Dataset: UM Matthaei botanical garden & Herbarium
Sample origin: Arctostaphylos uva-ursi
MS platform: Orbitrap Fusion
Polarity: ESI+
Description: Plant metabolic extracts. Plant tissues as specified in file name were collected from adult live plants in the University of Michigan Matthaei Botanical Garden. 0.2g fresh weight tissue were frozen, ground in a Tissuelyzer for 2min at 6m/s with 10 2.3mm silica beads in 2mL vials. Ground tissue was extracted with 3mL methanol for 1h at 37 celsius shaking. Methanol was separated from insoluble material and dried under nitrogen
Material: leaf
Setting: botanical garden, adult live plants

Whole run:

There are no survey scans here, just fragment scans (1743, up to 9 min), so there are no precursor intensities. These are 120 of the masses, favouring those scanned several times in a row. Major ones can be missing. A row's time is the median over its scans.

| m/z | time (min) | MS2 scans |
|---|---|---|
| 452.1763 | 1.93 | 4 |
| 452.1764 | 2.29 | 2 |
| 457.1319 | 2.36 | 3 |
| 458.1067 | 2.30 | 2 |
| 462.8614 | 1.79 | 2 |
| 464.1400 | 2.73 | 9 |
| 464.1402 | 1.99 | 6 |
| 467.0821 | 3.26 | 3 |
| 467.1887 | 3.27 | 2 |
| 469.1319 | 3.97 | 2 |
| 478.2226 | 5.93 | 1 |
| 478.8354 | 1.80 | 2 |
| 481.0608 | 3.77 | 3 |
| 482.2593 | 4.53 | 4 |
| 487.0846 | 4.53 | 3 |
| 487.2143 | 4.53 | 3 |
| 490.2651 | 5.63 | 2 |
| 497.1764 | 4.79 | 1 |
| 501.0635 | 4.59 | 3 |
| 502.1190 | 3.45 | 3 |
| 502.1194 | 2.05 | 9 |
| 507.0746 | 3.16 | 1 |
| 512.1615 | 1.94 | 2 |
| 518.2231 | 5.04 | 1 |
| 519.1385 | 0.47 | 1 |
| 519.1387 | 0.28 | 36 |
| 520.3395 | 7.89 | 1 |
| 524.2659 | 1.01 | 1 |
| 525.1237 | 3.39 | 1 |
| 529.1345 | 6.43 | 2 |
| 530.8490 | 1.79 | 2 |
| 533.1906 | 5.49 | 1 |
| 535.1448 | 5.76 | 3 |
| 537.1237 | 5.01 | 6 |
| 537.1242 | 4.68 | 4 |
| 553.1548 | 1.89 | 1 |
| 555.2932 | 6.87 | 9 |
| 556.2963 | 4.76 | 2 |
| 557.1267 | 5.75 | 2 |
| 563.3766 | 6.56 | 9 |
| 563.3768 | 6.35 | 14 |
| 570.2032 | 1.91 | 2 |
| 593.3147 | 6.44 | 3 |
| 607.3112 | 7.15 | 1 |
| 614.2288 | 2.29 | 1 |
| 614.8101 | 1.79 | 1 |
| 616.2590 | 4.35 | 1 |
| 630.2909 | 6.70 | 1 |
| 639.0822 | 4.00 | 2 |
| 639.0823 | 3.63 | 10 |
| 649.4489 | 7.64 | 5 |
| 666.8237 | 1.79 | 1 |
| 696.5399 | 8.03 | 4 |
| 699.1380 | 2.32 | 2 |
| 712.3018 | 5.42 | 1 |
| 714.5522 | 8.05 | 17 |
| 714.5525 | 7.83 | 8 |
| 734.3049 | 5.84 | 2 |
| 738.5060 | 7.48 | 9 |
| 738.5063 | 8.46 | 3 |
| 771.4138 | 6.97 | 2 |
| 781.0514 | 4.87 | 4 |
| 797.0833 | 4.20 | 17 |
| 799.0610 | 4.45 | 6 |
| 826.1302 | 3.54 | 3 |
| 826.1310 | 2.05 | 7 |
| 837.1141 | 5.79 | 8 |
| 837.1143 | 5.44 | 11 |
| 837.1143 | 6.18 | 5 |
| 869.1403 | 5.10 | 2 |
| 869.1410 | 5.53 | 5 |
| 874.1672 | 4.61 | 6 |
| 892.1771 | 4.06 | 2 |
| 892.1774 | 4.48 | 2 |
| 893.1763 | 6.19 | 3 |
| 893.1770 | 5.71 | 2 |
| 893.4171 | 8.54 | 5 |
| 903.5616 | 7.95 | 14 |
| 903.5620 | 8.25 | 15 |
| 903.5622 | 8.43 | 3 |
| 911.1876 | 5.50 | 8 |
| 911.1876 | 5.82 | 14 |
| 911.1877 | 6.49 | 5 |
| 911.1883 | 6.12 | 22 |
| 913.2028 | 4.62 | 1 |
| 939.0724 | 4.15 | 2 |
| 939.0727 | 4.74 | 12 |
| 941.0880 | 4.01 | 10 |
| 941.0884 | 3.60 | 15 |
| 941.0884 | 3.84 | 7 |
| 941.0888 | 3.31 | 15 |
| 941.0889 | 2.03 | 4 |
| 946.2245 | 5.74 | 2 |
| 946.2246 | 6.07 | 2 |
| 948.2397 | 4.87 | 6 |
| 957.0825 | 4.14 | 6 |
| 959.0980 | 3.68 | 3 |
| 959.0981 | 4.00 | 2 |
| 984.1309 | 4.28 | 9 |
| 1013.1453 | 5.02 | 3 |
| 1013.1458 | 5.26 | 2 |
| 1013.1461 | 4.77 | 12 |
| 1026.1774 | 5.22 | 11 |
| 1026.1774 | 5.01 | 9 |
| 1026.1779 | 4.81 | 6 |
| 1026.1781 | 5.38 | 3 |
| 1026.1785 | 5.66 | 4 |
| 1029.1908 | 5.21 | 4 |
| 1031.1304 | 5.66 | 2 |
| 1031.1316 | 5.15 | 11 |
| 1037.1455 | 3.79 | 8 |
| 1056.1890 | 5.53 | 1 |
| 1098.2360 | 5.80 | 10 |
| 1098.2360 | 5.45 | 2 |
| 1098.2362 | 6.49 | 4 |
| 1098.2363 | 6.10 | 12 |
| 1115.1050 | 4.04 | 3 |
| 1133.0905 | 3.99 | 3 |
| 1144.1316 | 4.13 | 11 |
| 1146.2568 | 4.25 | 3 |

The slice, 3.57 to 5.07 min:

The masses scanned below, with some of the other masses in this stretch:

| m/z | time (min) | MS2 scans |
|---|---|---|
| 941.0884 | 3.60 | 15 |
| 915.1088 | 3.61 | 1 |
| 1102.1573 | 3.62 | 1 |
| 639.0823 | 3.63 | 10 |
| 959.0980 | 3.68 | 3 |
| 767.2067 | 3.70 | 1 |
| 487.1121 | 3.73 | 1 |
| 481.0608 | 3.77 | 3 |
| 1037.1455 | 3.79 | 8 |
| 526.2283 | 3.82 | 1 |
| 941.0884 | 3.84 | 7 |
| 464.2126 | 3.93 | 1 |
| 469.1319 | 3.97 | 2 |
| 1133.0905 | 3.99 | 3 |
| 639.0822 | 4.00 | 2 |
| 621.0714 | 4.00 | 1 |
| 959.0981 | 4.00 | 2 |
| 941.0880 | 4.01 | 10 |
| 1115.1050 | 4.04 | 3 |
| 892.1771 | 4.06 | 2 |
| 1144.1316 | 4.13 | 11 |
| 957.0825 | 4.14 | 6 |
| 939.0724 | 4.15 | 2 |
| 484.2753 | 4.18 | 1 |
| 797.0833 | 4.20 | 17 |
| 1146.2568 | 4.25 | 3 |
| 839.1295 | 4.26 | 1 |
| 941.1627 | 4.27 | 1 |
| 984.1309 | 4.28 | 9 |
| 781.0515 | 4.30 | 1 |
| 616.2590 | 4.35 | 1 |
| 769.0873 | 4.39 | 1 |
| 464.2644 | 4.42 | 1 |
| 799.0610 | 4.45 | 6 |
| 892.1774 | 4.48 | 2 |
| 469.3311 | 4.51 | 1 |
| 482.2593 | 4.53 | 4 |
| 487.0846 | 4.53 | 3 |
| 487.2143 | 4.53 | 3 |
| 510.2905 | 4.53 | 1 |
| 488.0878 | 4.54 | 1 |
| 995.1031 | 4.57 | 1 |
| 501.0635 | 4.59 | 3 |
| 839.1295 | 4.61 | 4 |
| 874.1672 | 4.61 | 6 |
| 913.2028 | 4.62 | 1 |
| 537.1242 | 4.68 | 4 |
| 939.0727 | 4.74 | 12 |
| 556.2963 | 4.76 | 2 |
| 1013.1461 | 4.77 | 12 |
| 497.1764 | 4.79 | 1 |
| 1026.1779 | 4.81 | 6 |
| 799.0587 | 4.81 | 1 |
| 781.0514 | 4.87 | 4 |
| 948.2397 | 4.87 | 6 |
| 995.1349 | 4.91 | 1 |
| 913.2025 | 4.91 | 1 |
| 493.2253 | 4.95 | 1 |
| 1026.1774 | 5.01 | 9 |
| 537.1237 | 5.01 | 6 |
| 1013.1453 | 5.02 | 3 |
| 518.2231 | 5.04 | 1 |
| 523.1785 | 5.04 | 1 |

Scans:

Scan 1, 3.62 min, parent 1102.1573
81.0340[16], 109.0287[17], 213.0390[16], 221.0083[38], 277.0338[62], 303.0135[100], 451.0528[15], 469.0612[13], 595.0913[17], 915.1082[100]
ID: Likely formula C46H36O31 ([M+NH4]+, ion C46H40NO31+). Likely class: Tannins.
Chance of each structure for C46H36O31 [M+NH4]+: O=C(OC1OC2COC(=O)c3cc(O)c(O)c(O)c3-c3c(cc(O)c(O)c3O)C(=O)OC3C2OC(=O)C24CC5(O)OC6(OCC(O)C6O)C2OC2(O)C4c4c(cc(O)c(O)c4OC52O)C(=O)OC13)c1cc(O)c(O)c(O)c1, p=14% | O=C(OC1OC2COC(=O)c3cc(O)c(O)c(O)c3-c3c(cc(O)c(O)c3O)C(=O)OC3C2OC(=O)C24CC5(O)OC6(OCC(O)C6O)C2OC5(O)C2(O)Oc5c(O)c(O)cc(c5C42)C(=O)OC13)c1cc(O)c(O)c(O)c1, p=8% | other, p=78%
Peak assignments: 915.1082 = C39H31O26+ | 469.0612 = C19H17O14+ | 277.0338 = C13H9O7+ | 213.0390 = C9H9O6+ | 109.0287 = C6H5O2+ | 81.0340 = C5H5O+

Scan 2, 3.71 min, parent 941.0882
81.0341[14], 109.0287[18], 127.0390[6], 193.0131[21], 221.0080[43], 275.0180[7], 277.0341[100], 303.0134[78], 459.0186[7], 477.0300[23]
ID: Tentative composition C40H29O27+. Likely class: Tannins.
Peak assignments: 477.0300 = C20H13O14+ | 459.0186 = C20H11O13+ | 277.0341 = C13H9O7+ | 275.0180 = C13H7O7+ | 193.0131 = C9H5O5+ | 109.0287 = C6H5O2+ | 81.0341 = C5H5O+

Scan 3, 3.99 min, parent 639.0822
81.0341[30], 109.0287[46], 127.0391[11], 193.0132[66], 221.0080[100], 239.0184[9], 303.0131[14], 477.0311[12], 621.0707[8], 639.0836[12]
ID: Neutral losses: C6H10O5 to 477.0311. Tentative formulas, best first: C26H23O19+ 0.89. Under C26H23O19+: assigned ions: 621.0707 C26H21O18+, 477.0311 C20H13O14+, 239.0184 C10H7O7+, 193.0132 C9H5O5+, 109.0287 C6H5O2+, 81.0341 C5H5O+. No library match.

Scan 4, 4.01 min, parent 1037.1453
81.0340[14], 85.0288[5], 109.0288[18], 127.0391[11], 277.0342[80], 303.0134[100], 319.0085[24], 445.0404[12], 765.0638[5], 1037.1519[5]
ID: Small ions: 109.0288 C6H5O2+, 81.0340 C5H5O+. Formula: undetermined. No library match.

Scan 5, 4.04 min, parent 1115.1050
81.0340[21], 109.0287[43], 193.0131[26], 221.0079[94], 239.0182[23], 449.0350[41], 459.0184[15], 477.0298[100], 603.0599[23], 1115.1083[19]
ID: Small ions: 109.0287 C6H5O2+, 81.0340 C5H5O+. Formula: undetermined. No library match.

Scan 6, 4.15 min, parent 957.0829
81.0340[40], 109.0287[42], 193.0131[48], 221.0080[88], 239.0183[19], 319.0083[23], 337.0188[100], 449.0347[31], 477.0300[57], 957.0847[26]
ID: Tentative composition C40H29O28+.
Peak assignments: 957.0847 = precursor | 477.0300 = C20H13O14+ | 449.0347 = C19H13O13+ | 337.0188 = C14H9O10+ | 239.0183 = C10H7O7+ | 193.0131 = C9H5O5+ | 109.0287 = C6H5O2+ | 81.0340 = C5H5O+

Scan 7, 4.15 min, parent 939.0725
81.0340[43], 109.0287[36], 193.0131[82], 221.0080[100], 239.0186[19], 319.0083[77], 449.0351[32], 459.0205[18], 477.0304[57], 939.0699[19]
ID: Small ions: 109.0287 C6H5O2+, 81.0340 C5H5O+. Formula: undetermined. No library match.

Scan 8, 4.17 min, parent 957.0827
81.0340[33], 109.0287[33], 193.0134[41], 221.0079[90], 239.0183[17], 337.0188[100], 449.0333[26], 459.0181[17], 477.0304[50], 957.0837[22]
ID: Tentative composition C40H29O28+.
Peak assignments: 957.0837 = precursor | 477.0304 = C20H13O14+ | 459.0181 = C20H11O13+ | 449.0333 = C19H13O13+ | 337.0188 = C14H9O10+ | 239.0183 = C10H7O7+ | 193.0134 = C9H5O5+ | 109.0287 = C6H5O2+ | 81.0340 = C5H5O+

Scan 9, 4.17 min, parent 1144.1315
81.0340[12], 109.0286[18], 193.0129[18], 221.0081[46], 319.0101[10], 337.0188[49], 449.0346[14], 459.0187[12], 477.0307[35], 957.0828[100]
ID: Small ions: 109.0286 C6H5O2+, 81.0340 C5H5O+. Formula: undetermined. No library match.

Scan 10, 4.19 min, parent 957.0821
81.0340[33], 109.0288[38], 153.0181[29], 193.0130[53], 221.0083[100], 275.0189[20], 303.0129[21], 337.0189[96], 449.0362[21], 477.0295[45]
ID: Tentative composition C40H29O28+.
Peak assignments: 477.0295 = C20H13O14+ | 449.0362 = C19H13O13+ | 337.0189 = C14H9O10+ | 275.0189 = C13H7O7+ | 193.0130 = C9H5O5+ | 153.0181 = C7H5O4+ | 109.0288 = C6H5O2+ | 81.0340 = C5H5O+

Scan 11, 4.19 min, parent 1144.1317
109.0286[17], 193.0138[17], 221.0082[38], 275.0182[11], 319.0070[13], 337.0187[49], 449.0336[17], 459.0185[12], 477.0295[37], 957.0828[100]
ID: Small ions: 109.0286 C6H5O2+. Formula: undetermined. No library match.

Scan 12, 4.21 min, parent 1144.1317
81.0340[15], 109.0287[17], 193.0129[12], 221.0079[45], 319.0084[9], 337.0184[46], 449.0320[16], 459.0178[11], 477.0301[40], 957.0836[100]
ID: Small ions: 109.0287 C6H5O2+, 81.0340 C5H5O+. Formula: undetermined. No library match.

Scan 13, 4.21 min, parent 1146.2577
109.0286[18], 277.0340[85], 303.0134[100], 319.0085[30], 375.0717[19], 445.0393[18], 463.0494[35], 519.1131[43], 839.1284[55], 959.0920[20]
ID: Small ions: 109.0286 C6H5O2+. Formula: undetermined. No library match.

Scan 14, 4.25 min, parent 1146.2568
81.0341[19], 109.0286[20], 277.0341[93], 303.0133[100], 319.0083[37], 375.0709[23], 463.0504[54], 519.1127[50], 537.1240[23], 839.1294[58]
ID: Small ions: 109.0286 C6H5O2+, 81.0341 C5H5O+. Formula: undetermined. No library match.

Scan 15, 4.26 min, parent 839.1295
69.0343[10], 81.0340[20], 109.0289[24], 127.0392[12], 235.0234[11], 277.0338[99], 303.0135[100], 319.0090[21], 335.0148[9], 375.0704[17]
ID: Likely formula C38H30O22 ([M+H]+, ion C38H31O22+). Likely class: Tannins.
Peak assignments: 375.0704 = C18H15O9+ | 277.0338 = C13H9O7+ | 235.0234 = C11H7O6+ | 109.0289 = C6H5O2+ | 81.0340 = C5H5O+ | 69.0343 = C4H5O+

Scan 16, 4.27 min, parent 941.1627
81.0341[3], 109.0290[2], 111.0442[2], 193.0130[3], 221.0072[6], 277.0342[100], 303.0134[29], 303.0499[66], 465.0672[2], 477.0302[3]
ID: Tentative composition C42H37O25+.
Peak assignments: 303.0499 = C15H11O7+ | 277.0342 = C13H9O7+

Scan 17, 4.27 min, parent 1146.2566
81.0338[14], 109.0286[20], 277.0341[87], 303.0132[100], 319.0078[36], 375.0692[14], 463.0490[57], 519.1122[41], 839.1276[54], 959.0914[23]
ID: Small ions: 109.0286 C6H5O2+, 81.0338 C5H5O+. Formula: undetermined. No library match.

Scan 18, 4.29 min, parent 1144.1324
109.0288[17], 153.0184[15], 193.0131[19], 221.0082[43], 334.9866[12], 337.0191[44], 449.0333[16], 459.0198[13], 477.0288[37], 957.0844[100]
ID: Small ions: 109.0288 C6H5O2+. Formula: undetermined. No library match.

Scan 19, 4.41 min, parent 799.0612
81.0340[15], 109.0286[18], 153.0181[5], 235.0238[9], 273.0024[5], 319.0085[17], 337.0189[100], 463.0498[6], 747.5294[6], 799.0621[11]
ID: Likely formula C34H22O23 ([M+H]+, ion C34H23O23+). Likely class: Tannins.
Peak assignments: 799.0621 = precursor | 463.0498 = C20H15O13+ | 337.0189 = C14H9O10+ | 235.0238 = C11H7O6+ | 153.0181 = C7H5O4+ | 109.0286 = C6H5O2+ | 81.0340 = C5H5O+

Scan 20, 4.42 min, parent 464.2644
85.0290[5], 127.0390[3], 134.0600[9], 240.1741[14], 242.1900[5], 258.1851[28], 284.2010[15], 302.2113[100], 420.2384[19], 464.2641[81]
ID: Tentative composition C25H38NO7+.
Peak assignments: 464.2641 = precursor | 420.2384 = C23H34NO6+ | 302.2113 = C19H28NO2+ | 284.2010 = C19H26NO+ | 258.1851 = C17H24NO+ | 242.1900 = C17H24N+ | 240.1741 = C17H22N+ | 134.0600 = C8H8NO+ | 85.0290 = C4H5O2+

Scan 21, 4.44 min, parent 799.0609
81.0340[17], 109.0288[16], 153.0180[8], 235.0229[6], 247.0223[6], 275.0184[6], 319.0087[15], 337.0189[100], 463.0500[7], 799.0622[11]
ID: Likely formula C34H22O23 ([M+H]+, ion C34H23O23+). Likely class: Tannins.
Peak assignments: 799.0622 = precursor | 463.0500 = C20H15O13+ | 337.0189 = C14H9O10+ | 275.0184 = C13H7O7+ | 235.0229 = C11H7O6+ | 153.0180 = C7H5O4+ | 109.0288 = C6H5O2+ | 81.0340 = C5H5O+

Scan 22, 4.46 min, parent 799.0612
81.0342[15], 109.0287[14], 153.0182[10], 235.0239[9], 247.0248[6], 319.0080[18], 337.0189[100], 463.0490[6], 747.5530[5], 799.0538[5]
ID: Likely formula C34H22O23 ([M+H]+, ion C34H23O23+). Likely class: Tannins. This scan alone may not settle the call.
Peak assignments: 799.0538 = precursor | 463.0490 = C20H15O13+ | 337.0189 = C14H9O10+ | 247.0248 = C12H7O6+ | 235.0239 = C11H7O6+ | 153.0182 = C7H5O4+ | 109.0287 = C6H5O2+ | 81.0342 = C5H5O+

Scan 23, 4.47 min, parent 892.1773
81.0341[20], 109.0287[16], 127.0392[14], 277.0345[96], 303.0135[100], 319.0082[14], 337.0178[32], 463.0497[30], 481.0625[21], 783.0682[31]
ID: Tentative composition C38H38NO24+. This ion alone may not settle the call.
Peak assignments: 481.0625 = C20H17O14+ | 463.0497 = C20H15O13+ | 337.0178 = C14H9O10+ | 277.0345 = C13H9O7+ | 109.0287 = C6H5O2+ | 81.0341 = C5H5O+

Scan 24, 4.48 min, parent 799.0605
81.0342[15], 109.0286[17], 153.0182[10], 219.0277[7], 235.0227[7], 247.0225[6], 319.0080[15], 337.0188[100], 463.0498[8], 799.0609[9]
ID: Likely formula C34H22O23 ([M+H]+, ion C34H23O23+). Likely class: Tannins.
Peak assignments: 799.0609 = precursor | 463.0498 = C20H15O13+ | 337.0188 = C14H9O10+ | 153.0182 = C7H5O4+ | 109.0286 = C6H5O2+ | 81.0342 = C5H5O+

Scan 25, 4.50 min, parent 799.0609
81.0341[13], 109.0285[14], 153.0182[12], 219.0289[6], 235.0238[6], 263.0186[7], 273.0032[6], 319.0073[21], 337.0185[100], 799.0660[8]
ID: Likely formula C34H22O23 ([M+H]+, ion C34H23O23+). Likely class: Tannins.
Peak assignments: 799.0660 = precursor | 337.0185 = C14H9O10+ | 263.0186 = C12H7O7+ | 235.0238 = C11H7O6+ | 219.0289 = C11H7O5+ | 153.0182 = C7H5O4+ | 109.0285 = C6H5O2+ | 81.0341 = C5H5O+

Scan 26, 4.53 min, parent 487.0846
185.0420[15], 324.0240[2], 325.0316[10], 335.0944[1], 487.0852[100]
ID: Tentatively Hyperoside, O=c1c(OC2OC(CO)C(O)C(O)C2O)c(-c2ccc(O)c(O)c2)oc2cc(O)cc(O)c12 or a related isomer (C21H20O12, [M+Na]+). Likely class: Flavonoids.
Peak assignments: 487.0852 = precursor | 325.0316 = C15H10NaO7+ | 324.0240 = C15H9NaO7+• | 185.0420 = C6H10NaO5+

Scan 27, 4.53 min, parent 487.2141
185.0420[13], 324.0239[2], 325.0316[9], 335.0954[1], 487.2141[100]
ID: Likely formula C21H36O11 ([M+Na]+, ion C21H36NaO11+). This scan alone may not settle the call.
Peak assignments: 487.2141 = precursor | 335.0954 = C11H20NaO10+ | 185.0420 = C6H10NaO5+

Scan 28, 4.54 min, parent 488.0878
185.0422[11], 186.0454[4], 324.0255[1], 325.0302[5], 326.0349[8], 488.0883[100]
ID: Ion formula C21H20NaO12+; adduct and structure open. The selected precursor is its M+1 isotope peak.

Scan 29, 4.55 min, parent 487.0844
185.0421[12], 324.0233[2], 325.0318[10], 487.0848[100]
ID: Tentatively Hyperoside, O=c1c(OC2OC(CO)C(O)C(O)C2O)c(-c2ccc(O)c(O)c2)oc2cc(O)cc(O)c12 or a related isomer (C21H20O12, [M+Na]+). Likely class: Flavonoids.
Peak assignments: 487.0848 = precursor | 325.0318 = C15H10NaO7+ | 324.0233 = C15H9NaO7+• | 185.0421 = C6H10NaO5+

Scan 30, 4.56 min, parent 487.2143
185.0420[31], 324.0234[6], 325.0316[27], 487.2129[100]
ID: Tentative composition C23H35O11+. This scan alone may not settle the call.

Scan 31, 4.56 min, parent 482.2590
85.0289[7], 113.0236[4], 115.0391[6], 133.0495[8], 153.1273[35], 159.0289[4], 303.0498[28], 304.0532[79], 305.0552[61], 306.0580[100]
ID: Elutes with scan 27, and the two masses fit one molecule, C21H36O11, as [M+Na]+ there and [M+NH4]+ here. So this ion is probably C21H40NO11+.

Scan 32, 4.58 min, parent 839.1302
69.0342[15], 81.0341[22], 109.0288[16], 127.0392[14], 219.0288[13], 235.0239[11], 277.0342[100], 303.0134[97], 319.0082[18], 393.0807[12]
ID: Likely formula C38H30O22 ([M+H]+, ion C38H31O22+). Likely class: Tannins.
Peak assignments: 393.0807 = C18H17O10+ | 277.0342 = C13H9O7+ | 235.0239 = C11H7O6+ | 219.0288 = C11H7O5+ | 109.0288 = C6H5O2+ | 81.0341 = C5H5O+ | 69.0342 = C4H5O+

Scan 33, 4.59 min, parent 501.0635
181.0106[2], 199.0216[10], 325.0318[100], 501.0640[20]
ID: [M+Na]+ of C21H18O13; probably Quercetin-3-O-glucuronide, O=C(O)C1OC(Oc2c(-c3ccc(O)c(O)c3)oc3cc(O)cc(O)c3c2=O)C(O)C(O)C1O or a near isomer.
Peak assignments: 501.0640 = precursor | 325.0318 = C15H10NaO7+ | 199.0216 = C6H8NaO6+

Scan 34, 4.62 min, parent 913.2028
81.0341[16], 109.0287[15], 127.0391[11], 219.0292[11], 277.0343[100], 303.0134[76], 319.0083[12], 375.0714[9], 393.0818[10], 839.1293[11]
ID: Tentative composition C42H41O23+.
Peak assignments: 839.1293 = C38H31O22+ | 393.0818 = C18H17O10+ | 375.0714 = C18H15O9+ | 277.0343 = C13H9O7+ | 219.0292 = C11H7O5+ | 109.0287 = C6H5O2+ | 81.0341 = C5H5O+

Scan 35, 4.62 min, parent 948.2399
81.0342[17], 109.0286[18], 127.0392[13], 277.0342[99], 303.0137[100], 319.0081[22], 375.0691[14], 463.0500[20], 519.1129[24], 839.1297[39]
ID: Small ions: 109.0286 C6H5O2+, 81.0342 C5H5O+. Formula: undetermined. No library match.

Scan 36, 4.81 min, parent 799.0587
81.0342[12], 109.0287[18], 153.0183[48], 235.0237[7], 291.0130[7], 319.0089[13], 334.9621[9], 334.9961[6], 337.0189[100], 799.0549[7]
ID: Small ions: 109.0287 C6H5O2+, 81.0342 C5H5O+. Formula: undetermined. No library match.

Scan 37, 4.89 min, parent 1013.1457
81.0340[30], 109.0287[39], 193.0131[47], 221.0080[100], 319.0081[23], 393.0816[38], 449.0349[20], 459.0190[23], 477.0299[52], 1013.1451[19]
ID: Small ions: 109.0287 C6H5O2+, 81.0340 C5H5O+. Formula: undetermined. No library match.

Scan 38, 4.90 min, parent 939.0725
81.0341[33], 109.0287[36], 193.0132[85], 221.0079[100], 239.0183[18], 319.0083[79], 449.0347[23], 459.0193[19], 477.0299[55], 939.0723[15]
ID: Small ions: 109.0287 C6H5O2+, 81.0341 C5H5O+. Formula: undetermined. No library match.

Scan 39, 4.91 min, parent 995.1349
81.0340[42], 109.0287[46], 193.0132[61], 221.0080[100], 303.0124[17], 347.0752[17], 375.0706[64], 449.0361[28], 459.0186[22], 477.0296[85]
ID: Small ions: 109.0287 C6H5O2+, 81.0340 C5H5O+. Formula: undetermined. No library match.

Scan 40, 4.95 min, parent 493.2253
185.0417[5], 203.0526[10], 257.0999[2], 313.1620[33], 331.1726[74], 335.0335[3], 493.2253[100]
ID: Likely formula C20H38O12 ([M+Na]+, ion C20H38NaO12+).
Peak assignments: 493.2253 = precursor | 331.1726 = C14H28NaO7+ | 313.1620 = C14H26NaO6+ | 203.0526 = C6H12NaO6+ | 185.0417 = C6H10NaO5+

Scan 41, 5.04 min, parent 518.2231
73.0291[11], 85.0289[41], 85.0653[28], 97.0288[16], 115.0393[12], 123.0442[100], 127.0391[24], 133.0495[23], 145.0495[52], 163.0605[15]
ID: Likely formula C23H32O12 ([M+NH4]+, ion C23H36NO12+).
Peak assignments: 163.0605 = C6H11O5+ | 145.0495 = C6H9O4+ | 133.0495 = C5H9O4+ | 123.0442 = C7H7O2+ | 115.0393 = C5H7O3+ | 97.0288 = C5H5O2+ | 85.0653 = C5H9O+ | 85.0289 = C4H5O2+ | 73.0291 = C3H5O2+

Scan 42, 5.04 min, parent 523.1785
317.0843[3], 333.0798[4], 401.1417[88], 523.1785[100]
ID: Appears at about the same time as scan 41, and together they fit one molecule, C23H32O12, as [M+NH4]+ there and [M+Na]+ here. That would make the ion C23H32NaO12+.
Peak assignments: 523.1785 = precursor | 401.1417 = C16H26NaO10+ | 333.0798 = C11H18NaO10+

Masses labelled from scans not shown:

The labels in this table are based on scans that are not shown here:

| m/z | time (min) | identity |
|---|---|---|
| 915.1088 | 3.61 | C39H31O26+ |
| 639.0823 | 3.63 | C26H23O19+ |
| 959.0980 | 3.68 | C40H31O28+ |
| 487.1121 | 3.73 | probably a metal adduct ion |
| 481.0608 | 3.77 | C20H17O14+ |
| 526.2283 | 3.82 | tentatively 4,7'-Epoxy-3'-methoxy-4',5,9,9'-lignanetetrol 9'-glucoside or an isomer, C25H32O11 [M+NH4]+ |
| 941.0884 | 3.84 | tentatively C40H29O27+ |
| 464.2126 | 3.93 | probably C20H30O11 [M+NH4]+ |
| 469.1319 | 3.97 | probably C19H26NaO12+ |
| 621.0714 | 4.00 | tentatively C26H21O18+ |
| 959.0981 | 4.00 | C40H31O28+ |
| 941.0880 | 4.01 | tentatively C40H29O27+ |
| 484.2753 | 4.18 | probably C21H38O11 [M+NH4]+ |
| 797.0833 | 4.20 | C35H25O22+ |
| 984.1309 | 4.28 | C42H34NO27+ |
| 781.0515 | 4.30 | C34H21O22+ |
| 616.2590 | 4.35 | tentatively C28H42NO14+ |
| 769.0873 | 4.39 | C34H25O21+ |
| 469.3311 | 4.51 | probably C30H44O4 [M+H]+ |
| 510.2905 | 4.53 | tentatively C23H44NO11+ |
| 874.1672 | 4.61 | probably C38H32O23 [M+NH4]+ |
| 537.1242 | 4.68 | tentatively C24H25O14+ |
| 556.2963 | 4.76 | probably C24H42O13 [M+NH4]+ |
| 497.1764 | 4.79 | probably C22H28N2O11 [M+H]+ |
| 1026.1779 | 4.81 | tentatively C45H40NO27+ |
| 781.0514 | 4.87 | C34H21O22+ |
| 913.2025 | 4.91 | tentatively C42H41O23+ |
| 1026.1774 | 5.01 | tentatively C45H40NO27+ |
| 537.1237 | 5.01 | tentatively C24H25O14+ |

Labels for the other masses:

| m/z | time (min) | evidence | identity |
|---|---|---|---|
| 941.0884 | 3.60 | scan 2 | tentatively C40H29O27+ |
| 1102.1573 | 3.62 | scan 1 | probably C46H36O31 [M+NH4]+ |
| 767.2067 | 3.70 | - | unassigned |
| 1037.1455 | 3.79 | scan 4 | unassigned |
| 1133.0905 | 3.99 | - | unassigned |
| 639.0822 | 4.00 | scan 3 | unassigned |
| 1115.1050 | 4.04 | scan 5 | unassigned |
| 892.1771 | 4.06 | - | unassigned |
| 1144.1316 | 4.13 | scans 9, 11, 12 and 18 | unassigned |
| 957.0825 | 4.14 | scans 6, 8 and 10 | tentatively C40H29O28+ |
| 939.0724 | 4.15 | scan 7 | unassigned |
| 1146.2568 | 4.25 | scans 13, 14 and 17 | unassigned |
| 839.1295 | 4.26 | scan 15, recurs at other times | probably C38H30O22 [M+H]+ (perhaps background, or a peak's tail) |
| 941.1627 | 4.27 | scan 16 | tentatively C42H37O25+ |
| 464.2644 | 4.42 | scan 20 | tentatively C25H38NO7+ |
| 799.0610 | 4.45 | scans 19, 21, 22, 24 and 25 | probably C34H22O23 [M+H]+ |
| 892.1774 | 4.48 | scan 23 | tentatively C38H38NO24+ |
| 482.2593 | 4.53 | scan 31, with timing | probably [M+NH4]+ of the molecule that gives 487.2143 (C21H36O11) |
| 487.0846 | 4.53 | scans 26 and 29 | tentatively Hyperoside or an isomer, C21H20O12 [M+Na]+ |
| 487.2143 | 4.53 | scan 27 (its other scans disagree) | probably C21H36O11 [M+Na]+ |
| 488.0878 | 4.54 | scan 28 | perhaps an isotope peak of C21H20NaO12+ |
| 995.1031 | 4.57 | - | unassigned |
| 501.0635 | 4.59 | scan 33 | likely Quercetin-3-O-glucuronide or an isomer, C21H18O13 [M+Na]+ |
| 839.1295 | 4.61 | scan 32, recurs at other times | probably C38H30O22 [M+H]+ (perhaps background, or a peak's tail) |
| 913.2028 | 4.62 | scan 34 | tentatively C42H41O23+ |
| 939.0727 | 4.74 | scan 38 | unassigned |
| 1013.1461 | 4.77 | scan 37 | unassigned |
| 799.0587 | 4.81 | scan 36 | unassigned |
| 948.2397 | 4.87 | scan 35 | unassigned |
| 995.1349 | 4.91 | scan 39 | unassigned |
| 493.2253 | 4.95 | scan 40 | probably C20H38O12 [M+Na]+ |
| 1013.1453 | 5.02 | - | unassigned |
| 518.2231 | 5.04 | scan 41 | probably C23H32O12 [M+NH4]+ |
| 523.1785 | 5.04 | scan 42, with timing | probably [M+Na]+ of the molecule that gives 518.2231 (C23H32O12) |

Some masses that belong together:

- At 4.53 min, 2 masses probably come from one molecule, C21H36O11: 487.2143 [M+Na]+ and 482.2593 [M+NH4]+.
- At 5.04 min, 2 masses probably come from one molecule, C23H32O12: 518.2231 [M+NH4]+ and 523.1785 [M+Na]+.